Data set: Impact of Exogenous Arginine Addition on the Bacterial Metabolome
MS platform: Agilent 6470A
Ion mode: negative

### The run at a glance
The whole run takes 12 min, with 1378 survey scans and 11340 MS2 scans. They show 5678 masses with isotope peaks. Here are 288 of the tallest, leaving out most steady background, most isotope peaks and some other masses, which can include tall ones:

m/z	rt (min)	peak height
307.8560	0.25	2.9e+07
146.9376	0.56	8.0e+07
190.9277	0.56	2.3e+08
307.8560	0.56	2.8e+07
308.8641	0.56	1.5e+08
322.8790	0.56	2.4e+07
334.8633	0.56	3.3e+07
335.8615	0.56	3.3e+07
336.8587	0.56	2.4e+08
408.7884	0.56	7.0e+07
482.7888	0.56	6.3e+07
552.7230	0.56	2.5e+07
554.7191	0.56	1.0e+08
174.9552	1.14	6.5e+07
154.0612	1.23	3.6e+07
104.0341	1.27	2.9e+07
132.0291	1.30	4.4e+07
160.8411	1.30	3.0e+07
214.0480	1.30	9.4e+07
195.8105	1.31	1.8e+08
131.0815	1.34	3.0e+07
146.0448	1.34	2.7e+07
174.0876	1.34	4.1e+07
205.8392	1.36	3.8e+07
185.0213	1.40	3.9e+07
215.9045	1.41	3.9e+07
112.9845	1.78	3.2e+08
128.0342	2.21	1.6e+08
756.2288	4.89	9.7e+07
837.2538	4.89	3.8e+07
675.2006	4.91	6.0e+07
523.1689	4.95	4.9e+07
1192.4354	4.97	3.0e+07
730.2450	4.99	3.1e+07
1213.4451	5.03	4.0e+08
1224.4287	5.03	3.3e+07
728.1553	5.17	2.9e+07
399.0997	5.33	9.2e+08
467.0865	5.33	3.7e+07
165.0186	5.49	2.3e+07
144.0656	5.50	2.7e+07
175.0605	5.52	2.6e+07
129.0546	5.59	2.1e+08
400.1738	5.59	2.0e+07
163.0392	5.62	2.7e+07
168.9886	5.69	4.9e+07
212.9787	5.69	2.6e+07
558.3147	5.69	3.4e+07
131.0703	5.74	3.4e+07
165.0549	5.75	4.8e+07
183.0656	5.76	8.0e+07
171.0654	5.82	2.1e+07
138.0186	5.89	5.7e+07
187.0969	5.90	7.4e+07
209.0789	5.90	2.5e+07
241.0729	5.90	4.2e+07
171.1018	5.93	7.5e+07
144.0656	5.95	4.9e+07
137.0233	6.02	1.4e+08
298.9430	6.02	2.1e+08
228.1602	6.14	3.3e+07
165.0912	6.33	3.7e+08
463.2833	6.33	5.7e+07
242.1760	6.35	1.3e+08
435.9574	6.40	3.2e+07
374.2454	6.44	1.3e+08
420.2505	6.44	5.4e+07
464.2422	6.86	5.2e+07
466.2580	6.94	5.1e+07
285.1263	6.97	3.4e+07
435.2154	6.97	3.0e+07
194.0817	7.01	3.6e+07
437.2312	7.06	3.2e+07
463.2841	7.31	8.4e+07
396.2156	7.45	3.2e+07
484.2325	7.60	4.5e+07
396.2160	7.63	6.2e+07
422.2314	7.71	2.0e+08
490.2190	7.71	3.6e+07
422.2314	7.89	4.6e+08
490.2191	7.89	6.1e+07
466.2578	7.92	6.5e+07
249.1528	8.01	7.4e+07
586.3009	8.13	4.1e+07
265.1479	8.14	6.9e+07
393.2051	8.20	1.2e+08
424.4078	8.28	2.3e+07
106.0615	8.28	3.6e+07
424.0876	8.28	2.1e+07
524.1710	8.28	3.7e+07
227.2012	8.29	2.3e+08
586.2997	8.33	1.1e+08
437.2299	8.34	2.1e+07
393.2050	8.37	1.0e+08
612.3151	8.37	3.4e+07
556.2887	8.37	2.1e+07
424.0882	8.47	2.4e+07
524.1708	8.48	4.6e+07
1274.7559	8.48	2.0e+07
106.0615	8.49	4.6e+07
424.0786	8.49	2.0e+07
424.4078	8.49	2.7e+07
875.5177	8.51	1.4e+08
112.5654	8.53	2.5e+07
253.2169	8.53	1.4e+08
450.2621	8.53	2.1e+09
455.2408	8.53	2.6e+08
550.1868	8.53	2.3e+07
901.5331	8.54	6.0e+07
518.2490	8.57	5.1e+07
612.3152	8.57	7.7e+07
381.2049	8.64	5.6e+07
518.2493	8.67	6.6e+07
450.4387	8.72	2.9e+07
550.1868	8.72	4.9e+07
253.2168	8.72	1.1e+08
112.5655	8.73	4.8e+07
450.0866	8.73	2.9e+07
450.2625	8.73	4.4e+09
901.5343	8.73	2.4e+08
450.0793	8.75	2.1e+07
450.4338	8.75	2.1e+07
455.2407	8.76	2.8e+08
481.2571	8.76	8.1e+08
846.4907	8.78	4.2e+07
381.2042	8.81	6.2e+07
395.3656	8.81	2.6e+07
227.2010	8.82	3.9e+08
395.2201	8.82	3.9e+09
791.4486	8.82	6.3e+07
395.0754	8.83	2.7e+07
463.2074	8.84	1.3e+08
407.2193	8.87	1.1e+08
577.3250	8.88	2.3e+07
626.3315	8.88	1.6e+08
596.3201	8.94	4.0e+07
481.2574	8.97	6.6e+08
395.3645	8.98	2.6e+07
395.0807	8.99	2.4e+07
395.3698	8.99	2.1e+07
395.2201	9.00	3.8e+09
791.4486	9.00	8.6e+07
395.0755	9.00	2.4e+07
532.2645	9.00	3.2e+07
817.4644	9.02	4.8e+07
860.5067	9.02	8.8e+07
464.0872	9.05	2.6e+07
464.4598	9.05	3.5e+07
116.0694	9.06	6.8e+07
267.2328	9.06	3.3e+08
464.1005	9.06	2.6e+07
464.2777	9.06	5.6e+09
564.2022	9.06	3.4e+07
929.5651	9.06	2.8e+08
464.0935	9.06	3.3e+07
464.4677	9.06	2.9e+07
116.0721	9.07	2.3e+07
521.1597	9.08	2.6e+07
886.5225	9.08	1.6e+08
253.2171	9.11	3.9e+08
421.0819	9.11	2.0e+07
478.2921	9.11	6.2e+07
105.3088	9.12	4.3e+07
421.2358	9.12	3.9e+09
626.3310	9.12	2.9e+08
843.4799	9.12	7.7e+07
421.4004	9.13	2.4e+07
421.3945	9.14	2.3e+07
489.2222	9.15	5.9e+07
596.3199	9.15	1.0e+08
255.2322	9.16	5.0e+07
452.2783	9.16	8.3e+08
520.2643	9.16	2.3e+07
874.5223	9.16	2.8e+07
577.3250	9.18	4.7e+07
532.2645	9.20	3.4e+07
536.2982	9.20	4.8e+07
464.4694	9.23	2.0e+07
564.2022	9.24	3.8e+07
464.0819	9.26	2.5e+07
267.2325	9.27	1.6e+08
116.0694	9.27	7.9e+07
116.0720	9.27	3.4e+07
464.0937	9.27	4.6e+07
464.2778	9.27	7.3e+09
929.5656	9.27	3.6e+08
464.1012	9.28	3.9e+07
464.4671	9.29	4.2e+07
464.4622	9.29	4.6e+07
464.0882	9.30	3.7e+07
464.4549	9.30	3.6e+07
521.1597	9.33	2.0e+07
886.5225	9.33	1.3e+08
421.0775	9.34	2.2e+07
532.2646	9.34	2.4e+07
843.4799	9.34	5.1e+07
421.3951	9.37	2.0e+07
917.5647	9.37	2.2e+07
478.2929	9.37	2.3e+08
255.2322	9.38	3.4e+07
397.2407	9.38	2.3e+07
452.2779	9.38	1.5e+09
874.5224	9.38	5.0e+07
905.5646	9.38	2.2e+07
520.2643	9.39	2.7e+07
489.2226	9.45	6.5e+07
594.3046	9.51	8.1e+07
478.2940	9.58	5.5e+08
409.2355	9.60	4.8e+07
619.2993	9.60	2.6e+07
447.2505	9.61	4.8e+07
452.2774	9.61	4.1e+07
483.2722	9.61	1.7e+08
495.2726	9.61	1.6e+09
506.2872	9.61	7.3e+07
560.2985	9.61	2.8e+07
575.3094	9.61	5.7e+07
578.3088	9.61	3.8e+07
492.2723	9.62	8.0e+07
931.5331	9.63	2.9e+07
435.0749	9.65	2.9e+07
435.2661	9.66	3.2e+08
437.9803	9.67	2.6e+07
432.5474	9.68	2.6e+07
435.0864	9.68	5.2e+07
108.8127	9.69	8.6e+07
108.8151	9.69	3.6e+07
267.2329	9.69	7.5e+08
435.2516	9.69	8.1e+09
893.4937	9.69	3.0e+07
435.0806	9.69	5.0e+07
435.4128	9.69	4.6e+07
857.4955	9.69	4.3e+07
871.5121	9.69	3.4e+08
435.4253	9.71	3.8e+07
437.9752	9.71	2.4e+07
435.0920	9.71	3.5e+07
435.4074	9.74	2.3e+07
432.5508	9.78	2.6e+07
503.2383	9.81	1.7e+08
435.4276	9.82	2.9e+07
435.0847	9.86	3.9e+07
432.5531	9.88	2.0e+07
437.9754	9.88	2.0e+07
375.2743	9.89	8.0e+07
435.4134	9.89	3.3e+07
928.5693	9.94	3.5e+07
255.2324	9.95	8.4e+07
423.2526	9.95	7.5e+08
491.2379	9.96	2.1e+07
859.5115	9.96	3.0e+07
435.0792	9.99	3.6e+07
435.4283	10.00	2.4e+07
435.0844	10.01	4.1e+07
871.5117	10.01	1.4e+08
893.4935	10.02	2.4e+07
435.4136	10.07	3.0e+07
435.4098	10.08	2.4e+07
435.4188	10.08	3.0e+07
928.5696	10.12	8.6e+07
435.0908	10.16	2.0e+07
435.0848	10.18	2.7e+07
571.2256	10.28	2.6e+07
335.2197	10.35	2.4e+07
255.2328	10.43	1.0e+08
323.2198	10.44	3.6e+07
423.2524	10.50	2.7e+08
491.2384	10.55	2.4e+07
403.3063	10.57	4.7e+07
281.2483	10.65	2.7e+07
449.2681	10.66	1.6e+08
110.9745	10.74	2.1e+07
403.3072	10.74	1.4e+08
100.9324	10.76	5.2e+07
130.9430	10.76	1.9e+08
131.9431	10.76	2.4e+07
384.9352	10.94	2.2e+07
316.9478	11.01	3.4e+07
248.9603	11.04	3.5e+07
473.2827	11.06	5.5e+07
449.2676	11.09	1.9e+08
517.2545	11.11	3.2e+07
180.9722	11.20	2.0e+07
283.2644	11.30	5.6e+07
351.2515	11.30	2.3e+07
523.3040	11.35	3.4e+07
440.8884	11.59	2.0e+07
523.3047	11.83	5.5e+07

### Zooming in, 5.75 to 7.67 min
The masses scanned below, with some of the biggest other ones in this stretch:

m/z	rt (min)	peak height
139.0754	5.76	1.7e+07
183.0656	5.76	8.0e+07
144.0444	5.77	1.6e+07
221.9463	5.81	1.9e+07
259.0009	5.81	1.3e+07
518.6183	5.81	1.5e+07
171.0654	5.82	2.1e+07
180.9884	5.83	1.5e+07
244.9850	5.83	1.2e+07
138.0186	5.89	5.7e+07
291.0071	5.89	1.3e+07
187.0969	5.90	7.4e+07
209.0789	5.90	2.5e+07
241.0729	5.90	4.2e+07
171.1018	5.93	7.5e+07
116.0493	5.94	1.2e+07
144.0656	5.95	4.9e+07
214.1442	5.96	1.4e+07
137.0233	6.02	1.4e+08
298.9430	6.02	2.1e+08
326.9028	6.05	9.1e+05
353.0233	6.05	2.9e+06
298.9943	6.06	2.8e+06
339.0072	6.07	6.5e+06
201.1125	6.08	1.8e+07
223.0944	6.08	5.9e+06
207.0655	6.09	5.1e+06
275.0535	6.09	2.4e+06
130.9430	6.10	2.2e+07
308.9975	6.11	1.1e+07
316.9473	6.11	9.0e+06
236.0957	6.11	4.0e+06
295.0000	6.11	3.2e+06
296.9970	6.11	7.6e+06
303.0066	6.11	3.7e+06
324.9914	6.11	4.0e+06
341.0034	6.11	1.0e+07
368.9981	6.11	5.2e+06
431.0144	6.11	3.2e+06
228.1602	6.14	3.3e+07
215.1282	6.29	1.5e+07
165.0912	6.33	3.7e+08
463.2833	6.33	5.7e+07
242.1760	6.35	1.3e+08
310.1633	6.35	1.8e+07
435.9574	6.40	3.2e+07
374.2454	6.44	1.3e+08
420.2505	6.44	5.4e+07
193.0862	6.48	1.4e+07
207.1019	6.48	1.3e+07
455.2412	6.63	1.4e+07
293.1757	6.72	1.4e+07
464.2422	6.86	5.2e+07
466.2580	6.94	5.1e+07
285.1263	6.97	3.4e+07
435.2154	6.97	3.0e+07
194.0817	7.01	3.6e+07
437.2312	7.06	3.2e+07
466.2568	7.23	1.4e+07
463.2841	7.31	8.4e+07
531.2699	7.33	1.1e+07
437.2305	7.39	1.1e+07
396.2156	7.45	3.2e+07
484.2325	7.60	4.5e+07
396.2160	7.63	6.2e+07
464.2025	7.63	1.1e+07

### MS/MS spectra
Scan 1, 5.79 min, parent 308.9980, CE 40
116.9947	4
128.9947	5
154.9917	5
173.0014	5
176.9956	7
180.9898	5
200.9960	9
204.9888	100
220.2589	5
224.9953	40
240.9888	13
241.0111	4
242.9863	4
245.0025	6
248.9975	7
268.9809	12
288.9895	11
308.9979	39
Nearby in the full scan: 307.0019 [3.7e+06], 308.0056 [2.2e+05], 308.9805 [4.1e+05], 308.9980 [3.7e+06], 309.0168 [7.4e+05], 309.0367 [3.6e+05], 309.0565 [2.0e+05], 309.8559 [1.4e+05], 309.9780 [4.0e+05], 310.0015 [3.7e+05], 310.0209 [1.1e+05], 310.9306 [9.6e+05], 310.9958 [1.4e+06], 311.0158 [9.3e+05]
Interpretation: Tentative composition C7H5F7NaO4-. This ion alone may not settle the call. (p = 0.87).
Peak assignments:
173.0014: C5H2F5O-
180.9898: C6HF4O2-
200.9960: C6H2F5O2-
224.9953: C6H3F5NaO2- loss of CH2F2O2
240.9888: C6H3F5NaO3- loss of CH2F2O
242.9863: C6H2F6NaO2- loss of CH3FO2
245.0025: C5H4F7O3- loss of C2HNaO
288.9895: C7H4F6NaO4- loss of HF
308.9979: C7H5F7NaO4- precursor

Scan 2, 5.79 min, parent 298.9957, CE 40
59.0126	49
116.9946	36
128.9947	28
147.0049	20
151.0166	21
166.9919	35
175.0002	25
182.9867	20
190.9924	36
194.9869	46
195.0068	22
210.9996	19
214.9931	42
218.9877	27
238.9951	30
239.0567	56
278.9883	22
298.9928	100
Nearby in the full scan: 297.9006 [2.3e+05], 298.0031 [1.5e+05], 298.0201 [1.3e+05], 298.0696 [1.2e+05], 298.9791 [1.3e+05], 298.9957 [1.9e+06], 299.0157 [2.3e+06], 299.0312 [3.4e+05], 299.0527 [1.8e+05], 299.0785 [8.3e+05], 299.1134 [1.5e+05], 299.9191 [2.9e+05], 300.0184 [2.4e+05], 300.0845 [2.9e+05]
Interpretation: Neutral losses: HF to 278.9883. No confident formula. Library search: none. The spectrum may be mixed.

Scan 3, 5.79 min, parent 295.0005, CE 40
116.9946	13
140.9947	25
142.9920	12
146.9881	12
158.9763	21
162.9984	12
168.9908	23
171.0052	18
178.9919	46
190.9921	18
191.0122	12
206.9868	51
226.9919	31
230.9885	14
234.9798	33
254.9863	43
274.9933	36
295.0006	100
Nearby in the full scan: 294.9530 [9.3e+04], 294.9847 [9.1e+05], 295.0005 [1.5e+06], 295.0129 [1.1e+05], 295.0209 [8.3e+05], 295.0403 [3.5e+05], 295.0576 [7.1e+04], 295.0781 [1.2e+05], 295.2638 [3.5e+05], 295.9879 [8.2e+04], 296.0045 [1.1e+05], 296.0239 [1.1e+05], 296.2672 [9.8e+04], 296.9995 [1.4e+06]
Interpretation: Neutral losses: HF to 274.9933, C2H4O2 to 234.9798. No confident formula. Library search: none. The spectrum may be mixed.

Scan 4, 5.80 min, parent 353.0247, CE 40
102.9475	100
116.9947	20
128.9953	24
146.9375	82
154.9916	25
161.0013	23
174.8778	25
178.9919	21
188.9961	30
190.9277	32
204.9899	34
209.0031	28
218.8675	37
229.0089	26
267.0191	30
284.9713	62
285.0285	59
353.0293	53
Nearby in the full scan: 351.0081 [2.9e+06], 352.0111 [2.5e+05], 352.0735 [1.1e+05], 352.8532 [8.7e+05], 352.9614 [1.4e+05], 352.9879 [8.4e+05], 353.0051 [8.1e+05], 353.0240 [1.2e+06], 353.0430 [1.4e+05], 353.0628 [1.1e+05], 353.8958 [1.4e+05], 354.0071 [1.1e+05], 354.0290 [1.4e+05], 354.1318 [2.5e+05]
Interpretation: Reads as metal adduct ion. (p = 0.52) The spectrum may be mixed.

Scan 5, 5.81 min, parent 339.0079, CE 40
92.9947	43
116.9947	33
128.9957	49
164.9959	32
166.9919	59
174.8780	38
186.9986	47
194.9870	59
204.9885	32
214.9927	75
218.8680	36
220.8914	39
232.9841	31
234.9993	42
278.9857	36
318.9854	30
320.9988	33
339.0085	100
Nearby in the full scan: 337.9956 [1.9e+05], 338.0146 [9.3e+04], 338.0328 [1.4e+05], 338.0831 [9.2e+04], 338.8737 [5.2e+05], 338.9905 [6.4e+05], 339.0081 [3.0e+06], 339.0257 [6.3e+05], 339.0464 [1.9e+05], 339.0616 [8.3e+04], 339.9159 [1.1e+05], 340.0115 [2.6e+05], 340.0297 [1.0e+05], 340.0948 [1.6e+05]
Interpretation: Precursor ion composition C8H11F3O9P-; no structure assigned.
Peak assignments:
92.9947: C3F3-
116.9947: C5F3-
164.9959: CH7FO6P-
166.9919: CH6F2O5P-
194.9870: C2H6F2O6P-
204.9885: C6H6O6P-
234.9993: C7H8O7P-
278.9857: C6H7F3O7P- loss of C2H4O2
320.9988: C8H9F3O8P- loss of H2O
339.0085: C8H11F3O9P- precursor

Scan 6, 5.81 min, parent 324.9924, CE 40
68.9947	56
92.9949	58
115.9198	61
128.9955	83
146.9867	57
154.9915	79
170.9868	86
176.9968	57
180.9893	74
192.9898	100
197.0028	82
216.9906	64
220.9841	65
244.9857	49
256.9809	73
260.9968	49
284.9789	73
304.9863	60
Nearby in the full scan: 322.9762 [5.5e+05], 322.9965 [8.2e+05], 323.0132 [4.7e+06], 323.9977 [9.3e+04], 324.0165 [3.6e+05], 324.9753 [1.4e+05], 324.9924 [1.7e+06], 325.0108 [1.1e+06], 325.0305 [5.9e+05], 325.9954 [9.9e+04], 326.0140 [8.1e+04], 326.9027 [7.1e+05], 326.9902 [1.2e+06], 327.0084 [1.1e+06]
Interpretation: Tentative composition C7H5F7NaO5-. This ion alone may not settle the call. (p = 0.75) The spectrum may be mixed.
Peak assignments:
146.9867: C3H2F2NaO3-
197.0028: C4H3F6O2-
216.9906: C6H2F5O3-
260.9968: C6H4F6NaO3- loss of CHFO2
304.9863: C7H4F6NaO5- loss of HF

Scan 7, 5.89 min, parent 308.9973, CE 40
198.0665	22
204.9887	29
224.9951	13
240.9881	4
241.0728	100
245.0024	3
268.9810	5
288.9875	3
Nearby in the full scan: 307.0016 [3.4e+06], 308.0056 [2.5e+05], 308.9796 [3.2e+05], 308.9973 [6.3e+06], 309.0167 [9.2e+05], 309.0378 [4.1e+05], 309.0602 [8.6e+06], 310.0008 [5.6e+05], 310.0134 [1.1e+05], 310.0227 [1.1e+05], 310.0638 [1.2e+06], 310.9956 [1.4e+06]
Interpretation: Tentative composition C12H3F6O3-. A better scan would help confirm this. Some main peaks are unassigned, so the spectrum may be mixed. The spectrum may be mixed.

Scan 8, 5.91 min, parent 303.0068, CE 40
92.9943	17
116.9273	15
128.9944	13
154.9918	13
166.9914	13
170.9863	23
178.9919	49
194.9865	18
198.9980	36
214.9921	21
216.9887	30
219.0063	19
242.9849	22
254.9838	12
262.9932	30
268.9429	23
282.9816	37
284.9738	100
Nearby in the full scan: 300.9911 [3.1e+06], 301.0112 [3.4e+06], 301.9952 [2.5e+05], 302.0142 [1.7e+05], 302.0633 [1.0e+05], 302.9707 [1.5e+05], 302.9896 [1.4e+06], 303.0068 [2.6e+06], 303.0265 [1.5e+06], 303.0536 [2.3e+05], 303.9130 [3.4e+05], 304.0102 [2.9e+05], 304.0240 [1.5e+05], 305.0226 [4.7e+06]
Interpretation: No confident formula. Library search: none. The spectrum may be mixed.

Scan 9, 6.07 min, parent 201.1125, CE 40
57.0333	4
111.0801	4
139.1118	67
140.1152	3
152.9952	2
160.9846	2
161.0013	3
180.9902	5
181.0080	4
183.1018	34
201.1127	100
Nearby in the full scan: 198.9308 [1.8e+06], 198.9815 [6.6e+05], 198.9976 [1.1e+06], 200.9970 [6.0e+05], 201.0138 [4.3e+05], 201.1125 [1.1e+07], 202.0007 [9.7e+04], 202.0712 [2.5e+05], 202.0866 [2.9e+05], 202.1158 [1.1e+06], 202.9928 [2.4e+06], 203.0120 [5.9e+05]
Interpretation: [M-H]- of Sebacic acid (C10H18O4); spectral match. O=C(O)CCCCCCCCC(=O)O.
Peak assignments:
57.0333: C3H5O-
111.0801: C7H11O- loss of C3H6O3
139.1118: C9H15O- loss of CH2O3
183.1018: C10H15O3- loss of H2O
201.1127: C10H17O4- precursor

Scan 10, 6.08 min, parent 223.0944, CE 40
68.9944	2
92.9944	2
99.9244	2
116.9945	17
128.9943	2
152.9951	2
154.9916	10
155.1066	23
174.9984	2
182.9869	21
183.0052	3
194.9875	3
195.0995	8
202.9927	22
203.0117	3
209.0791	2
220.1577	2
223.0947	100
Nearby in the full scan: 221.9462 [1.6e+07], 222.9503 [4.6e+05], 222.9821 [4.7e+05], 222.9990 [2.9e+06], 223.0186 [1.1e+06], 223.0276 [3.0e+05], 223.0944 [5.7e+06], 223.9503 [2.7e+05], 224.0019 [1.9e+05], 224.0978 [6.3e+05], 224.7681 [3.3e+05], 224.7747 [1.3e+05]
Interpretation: Appears at about the same time as scan 9, and the two masses fit one molecule, C10H18O4, as [M-H]- there and [M+Na-2H]- here. The ion is then C10H16NaO4-.

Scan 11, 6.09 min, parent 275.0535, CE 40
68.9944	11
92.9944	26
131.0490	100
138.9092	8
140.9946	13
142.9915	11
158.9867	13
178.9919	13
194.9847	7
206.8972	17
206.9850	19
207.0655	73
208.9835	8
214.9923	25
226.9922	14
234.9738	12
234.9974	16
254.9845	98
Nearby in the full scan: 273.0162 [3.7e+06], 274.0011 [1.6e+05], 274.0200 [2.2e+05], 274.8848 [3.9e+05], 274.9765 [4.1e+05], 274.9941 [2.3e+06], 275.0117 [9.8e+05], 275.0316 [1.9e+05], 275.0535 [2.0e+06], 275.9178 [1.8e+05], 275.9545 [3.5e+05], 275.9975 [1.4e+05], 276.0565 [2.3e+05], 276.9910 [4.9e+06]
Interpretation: Ion formula C12H12NaO6-; adduct and structure open. This ion alone may not settle the call. The spectrum may be mixed.

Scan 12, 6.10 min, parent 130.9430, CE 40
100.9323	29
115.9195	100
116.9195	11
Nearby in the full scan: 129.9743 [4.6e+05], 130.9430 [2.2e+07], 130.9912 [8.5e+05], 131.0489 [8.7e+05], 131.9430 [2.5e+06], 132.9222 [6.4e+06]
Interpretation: Reads as inorganic or metal-containing ion. (p = 0.80)

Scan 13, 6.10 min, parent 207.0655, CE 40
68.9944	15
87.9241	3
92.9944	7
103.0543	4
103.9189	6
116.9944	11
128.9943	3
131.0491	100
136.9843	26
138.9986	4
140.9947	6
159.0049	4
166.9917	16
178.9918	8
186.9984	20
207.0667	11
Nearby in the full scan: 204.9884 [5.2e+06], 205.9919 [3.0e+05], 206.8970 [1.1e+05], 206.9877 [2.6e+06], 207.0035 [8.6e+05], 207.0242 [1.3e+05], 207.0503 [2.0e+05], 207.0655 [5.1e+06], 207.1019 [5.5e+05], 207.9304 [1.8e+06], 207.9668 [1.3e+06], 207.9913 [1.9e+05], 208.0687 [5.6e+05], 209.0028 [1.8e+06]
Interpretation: Likely formula C11H12O4 ([M-H]-, ion C11H11O4-). (p = 0.99).
Peak assignments:
131.0491: C9H7O- loss of C2H4O3
207.0667: C11H11O4- precursor

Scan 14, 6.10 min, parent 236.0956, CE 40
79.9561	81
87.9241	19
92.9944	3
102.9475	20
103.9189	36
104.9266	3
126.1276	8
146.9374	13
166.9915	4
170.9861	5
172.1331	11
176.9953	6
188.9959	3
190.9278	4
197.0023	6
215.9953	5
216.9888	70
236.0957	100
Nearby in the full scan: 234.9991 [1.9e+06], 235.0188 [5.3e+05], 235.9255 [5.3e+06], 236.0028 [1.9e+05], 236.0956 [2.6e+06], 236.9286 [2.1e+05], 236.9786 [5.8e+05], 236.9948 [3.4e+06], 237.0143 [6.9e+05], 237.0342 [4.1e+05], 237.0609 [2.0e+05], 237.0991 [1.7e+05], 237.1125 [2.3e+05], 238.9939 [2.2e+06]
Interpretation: Likely formula C9H19NO4S ([M-H]-, ion C9H18NO4S-). The spectrum may be mixed.

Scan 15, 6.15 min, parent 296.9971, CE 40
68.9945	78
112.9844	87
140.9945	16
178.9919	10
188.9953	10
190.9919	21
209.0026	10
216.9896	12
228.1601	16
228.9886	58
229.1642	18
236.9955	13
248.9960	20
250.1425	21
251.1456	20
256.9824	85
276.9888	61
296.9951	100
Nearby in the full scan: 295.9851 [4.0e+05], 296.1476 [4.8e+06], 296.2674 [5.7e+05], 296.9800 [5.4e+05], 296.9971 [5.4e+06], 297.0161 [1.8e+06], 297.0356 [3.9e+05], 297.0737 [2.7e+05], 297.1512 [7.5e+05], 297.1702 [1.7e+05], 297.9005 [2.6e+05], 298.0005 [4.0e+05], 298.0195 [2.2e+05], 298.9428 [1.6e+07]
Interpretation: Tentative composition C8H4F3N2O7-. This ion alone may not settle the call. (p = 0.89).
Peak assignments:
68.9945: CF3-
112.9844: C2F3O2-
276.9888: C8H3F2N2O7- loss of HF
296.9951: C8H4F3N2O7- precursor

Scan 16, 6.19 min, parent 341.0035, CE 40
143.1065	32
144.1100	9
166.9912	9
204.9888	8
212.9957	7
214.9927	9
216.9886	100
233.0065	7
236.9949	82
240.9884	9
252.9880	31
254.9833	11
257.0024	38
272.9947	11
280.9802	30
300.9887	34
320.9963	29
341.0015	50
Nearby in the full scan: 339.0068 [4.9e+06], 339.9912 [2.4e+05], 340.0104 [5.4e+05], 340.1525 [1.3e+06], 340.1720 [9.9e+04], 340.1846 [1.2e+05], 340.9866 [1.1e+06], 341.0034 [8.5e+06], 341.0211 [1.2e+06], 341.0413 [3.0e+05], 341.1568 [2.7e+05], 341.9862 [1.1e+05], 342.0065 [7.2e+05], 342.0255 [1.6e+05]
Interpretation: Neutral losses: HF to 320.9963, C2H4O2 to 280.9802. No confident formula. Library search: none.

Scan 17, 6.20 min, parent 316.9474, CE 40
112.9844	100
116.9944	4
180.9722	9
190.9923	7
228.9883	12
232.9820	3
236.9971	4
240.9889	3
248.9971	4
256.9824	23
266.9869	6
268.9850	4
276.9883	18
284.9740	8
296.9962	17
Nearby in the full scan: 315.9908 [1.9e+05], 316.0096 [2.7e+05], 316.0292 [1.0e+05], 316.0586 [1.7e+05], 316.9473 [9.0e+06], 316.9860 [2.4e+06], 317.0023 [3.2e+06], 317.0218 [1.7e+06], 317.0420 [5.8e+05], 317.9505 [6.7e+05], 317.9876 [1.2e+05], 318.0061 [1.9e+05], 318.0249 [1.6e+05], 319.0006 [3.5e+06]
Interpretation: Likely salt cluster ion: C5HO6F6Na2-. (p = 0.86)

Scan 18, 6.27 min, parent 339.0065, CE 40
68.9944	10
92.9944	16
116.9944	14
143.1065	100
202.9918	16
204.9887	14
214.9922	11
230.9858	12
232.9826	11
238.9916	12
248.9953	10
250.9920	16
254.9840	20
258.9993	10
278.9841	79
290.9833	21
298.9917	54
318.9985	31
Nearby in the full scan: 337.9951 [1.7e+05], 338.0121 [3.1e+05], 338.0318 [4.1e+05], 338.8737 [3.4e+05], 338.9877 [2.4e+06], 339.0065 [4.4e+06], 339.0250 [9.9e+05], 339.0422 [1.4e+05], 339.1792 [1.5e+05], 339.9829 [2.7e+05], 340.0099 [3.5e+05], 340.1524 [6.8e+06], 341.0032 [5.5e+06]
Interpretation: Neutral losses: HF to 318.9985, C2H4O2 to 278.9841. No confident formula. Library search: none. The spectrum may be mixed.

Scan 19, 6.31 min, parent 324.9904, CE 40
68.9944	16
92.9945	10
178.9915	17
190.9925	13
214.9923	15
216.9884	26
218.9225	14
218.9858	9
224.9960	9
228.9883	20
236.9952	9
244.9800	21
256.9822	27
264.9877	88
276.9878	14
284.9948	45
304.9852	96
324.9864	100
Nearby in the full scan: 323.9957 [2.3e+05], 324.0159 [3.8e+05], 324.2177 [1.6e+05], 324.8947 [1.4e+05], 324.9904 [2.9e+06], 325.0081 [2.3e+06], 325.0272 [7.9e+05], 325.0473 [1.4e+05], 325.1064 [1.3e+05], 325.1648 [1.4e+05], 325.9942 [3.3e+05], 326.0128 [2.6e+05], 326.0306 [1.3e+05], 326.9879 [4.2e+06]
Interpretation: Reads as metal adduct ion. (p = 0.73) The spectrum may be mixed.

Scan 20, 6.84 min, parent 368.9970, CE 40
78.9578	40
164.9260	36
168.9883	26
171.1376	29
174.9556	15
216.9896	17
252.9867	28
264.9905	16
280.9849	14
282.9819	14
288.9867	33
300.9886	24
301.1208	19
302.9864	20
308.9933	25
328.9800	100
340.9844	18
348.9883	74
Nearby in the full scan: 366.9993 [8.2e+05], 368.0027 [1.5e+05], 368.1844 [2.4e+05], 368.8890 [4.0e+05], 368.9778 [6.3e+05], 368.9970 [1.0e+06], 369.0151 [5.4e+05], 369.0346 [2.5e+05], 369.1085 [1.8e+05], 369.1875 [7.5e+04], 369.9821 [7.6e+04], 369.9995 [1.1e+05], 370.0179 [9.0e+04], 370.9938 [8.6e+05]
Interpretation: Neutral losses: HF to 348.9883. No confident formula. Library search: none. The spectrum may be mixed.

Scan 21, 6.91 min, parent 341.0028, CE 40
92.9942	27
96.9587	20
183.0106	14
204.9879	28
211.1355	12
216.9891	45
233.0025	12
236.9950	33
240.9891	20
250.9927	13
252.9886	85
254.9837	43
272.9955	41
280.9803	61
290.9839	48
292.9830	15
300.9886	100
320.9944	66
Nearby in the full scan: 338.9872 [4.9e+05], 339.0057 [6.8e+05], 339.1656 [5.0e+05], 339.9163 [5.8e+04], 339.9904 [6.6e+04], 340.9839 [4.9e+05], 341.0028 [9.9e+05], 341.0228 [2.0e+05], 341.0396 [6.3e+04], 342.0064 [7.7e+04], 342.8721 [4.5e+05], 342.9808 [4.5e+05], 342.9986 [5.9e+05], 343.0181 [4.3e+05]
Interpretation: Neutral losses: HF to 320.9944, C2H4O2 to 280.9803. No confident formula. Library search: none.

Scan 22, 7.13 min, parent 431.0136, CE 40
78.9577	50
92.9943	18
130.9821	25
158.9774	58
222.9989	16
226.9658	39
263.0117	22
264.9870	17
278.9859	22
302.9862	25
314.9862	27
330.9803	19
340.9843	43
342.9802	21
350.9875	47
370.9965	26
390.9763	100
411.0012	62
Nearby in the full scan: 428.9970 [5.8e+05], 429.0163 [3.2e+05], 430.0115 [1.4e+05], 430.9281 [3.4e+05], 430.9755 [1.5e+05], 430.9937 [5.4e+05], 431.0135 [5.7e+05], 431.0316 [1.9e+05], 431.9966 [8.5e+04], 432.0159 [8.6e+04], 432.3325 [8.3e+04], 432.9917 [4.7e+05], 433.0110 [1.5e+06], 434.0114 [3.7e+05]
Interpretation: Reads as inorganic or metal-containing ion. A better scan would help confirm this. (p = 0.78) The spectrum may be mixed.

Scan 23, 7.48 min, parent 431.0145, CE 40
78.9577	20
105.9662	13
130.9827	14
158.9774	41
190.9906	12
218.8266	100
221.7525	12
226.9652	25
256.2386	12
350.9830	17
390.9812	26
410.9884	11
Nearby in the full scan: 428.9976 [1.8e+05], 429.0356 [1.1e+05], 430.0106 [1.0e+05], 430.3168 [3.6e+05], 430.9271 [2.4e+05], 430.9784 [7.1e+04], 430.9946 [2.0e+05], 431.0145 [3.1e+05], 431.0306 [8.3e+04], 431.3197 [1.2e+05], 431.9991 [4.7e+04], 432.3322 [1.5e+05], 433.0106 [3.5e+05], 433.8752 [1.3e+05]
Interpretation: Reads as inorganic or metal-containing ion. (p = 0.65) The spectrum may be mixed.

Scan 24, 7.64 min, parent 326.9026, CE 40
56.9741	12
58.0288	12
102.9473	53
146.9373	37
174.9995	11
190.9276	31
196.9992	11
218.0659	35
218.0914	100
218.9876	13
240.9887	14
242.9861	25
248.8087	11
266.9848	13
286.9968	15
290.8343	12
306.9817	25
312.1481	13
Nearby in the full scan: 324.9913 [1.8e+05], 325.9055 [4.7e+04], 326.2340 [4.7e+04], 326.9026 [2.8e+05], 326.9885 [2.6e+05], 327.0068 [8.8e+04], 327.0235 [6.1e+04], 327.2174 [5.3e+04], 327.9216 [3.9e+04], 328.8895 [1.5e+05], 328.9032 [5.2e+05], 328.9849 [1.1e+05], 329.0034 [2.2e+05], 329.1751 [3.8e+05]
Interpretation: Reads as inorganic or metal-containing ion. A better scan would help confirm this. (p = 0.78) The spectrum may be mixed.

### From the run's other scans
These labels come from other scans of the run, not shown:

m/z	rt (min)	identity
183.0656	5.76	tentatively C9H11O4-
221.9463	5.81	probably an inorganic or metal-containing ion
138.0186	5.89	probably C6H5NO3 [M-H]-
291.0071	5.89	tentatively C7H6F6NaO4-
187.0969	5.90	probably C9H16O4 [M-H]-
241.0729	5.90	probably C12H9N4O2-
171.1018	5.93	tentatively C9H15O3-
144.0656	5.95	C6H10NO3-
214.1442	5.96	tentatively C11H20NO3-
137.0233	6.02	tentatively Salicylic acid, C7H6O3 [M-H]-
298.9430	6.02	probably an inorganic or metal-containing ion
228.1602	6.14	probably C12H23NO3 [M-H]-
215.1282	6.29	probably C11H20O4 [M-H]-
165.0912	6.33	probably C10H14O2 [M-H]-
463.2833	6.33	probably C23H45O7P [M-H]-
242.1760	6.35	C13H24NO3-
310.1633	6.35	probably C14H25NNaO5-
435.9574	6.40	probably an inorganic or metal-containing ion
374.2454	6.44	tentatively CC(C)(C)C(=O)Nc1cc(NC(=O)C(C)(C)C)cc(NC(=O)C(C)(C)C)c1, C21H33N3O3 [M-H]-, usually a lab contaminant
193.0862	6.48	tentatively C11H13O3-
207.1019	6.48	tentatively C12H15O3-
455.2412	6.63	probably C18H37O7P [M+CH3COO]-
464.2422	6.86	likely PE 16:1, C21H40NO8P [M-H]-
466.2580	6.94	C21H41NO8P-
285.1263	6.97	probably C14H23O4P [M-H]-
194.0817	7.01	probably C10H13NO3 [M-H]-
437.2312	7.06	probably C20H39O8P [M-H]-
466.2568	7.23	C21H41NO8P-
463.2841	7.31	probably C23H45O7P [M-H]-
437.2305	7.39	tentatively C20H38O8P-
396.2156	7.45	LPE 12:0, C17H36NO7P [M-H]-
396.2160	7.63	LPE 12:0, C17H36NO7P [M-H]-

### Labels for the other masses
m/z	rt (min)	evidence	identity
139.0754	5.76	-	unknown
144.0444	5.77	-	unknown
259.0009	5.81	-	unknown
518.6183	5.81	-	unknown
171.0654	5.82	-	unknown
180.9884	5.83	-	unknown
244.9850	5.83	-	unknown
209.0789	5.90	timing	probably [M+Na-2H]- of the molecule that gives 187.0969 (C9H16O4)
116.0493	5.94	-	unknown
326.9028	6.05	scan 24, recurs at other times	probably an inorganic or metal-containing ion (perhaps background, or a peak's tail)
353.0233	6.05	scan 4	probably a metal adduct ion
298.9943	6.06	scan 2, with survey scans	probably an isotope peak of 296.9970
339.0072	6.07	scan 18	unknown
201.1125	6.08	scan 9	putatively Sebacic acid, C10H18O4 [M-H]-
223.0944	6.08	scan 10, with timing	probably [M+Na-2H]- of the molecule that gives 201.1125 (putatively Sebacic acid)
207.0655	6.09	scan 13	probably C11H12O4 [M-H]-
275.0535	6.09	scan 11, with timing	probably [M-H+HCOONa]- of the molecule that gives 207.0655 (C11H12O4)
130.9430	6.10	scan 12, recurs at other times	probably an inorganic or metal-containing ion (perhaps background, or a peak's tail)
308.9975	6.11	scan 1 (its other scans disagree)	tentatively C7H5F7NaO4-
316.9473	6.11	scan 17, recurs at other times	probably a salt cluster ion (perhaps background, or a peak's tail)
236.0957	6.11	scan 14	probably C9H19NO4S [M-H]- (the spectrum may be mixed)
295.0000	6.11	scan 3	unknown
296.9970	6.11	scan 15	tentatively C8H4F3N2O7-
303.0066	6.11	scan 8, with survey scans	probably an isotope peak of 301.0103
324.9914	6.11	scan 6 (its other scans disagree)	tentatively C7H5F7NaO5- (the spectrum may be mixed)
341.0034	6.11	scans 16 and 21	unknown
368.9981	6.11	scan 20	unknown
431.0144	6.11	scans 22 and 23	probably an inorganic or metal-containing ion
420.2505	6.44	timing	probably [M+HCOO]- of the molecule that gives 374.2454 (C21H33N3O3), usually a lab contaminant
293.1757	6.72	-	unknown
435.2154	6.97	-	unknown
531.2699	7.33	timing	probably [M-H+HCOONa]- of the molecule that gives 463.2841 (C23H45O7P)
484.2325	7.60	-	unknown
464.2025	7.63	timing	probably [M-H+HCOONa]- of the molecule that gives 396.2160 (LPE 12:0)

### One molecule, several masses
- At 5.90 min, 2 masses probably come from one molecule, C9H16O4: 187.0969 [M-H]- and 209.0789 [M+Na-2H]-.
- At 6.08 min, 2 masses probably come from one molecule, putatively Sebacic acid (C10H18O4): 201.1125 [M-H]- and 223.0944 [M+Na-2H]-.
- At 6.09 min, 2 masses probably come from one molecule, C11H12O4: 207.0655 [M-H]- and 275.0535 [M-H+HCOONa]-.
- At 6.44 min, 2 masses probably come from one molecule, tentatively CC(C)(C)C(=O)Nc1cc(NC(=O)C(C)(C)C)cc(NC(=O)C(C)(C)C)c1 (C21H33N3O3), usually a lab contaminant: 374.2454 [M-H]- and 420.2505 [M+HCOO]-.
- At 7.31 min, 2 masses probably come from one molecule, C23H45O7P: 463.2841 [M-H]- and 531.2699 [M-H+HCOONa]-.
- At 7.63 min, 2 masses probably come from one molecule, LPE 12:0 (C17H36NO7P): 396.2160 [M-H]- and 464.2025 [M-H+HCOONa]-.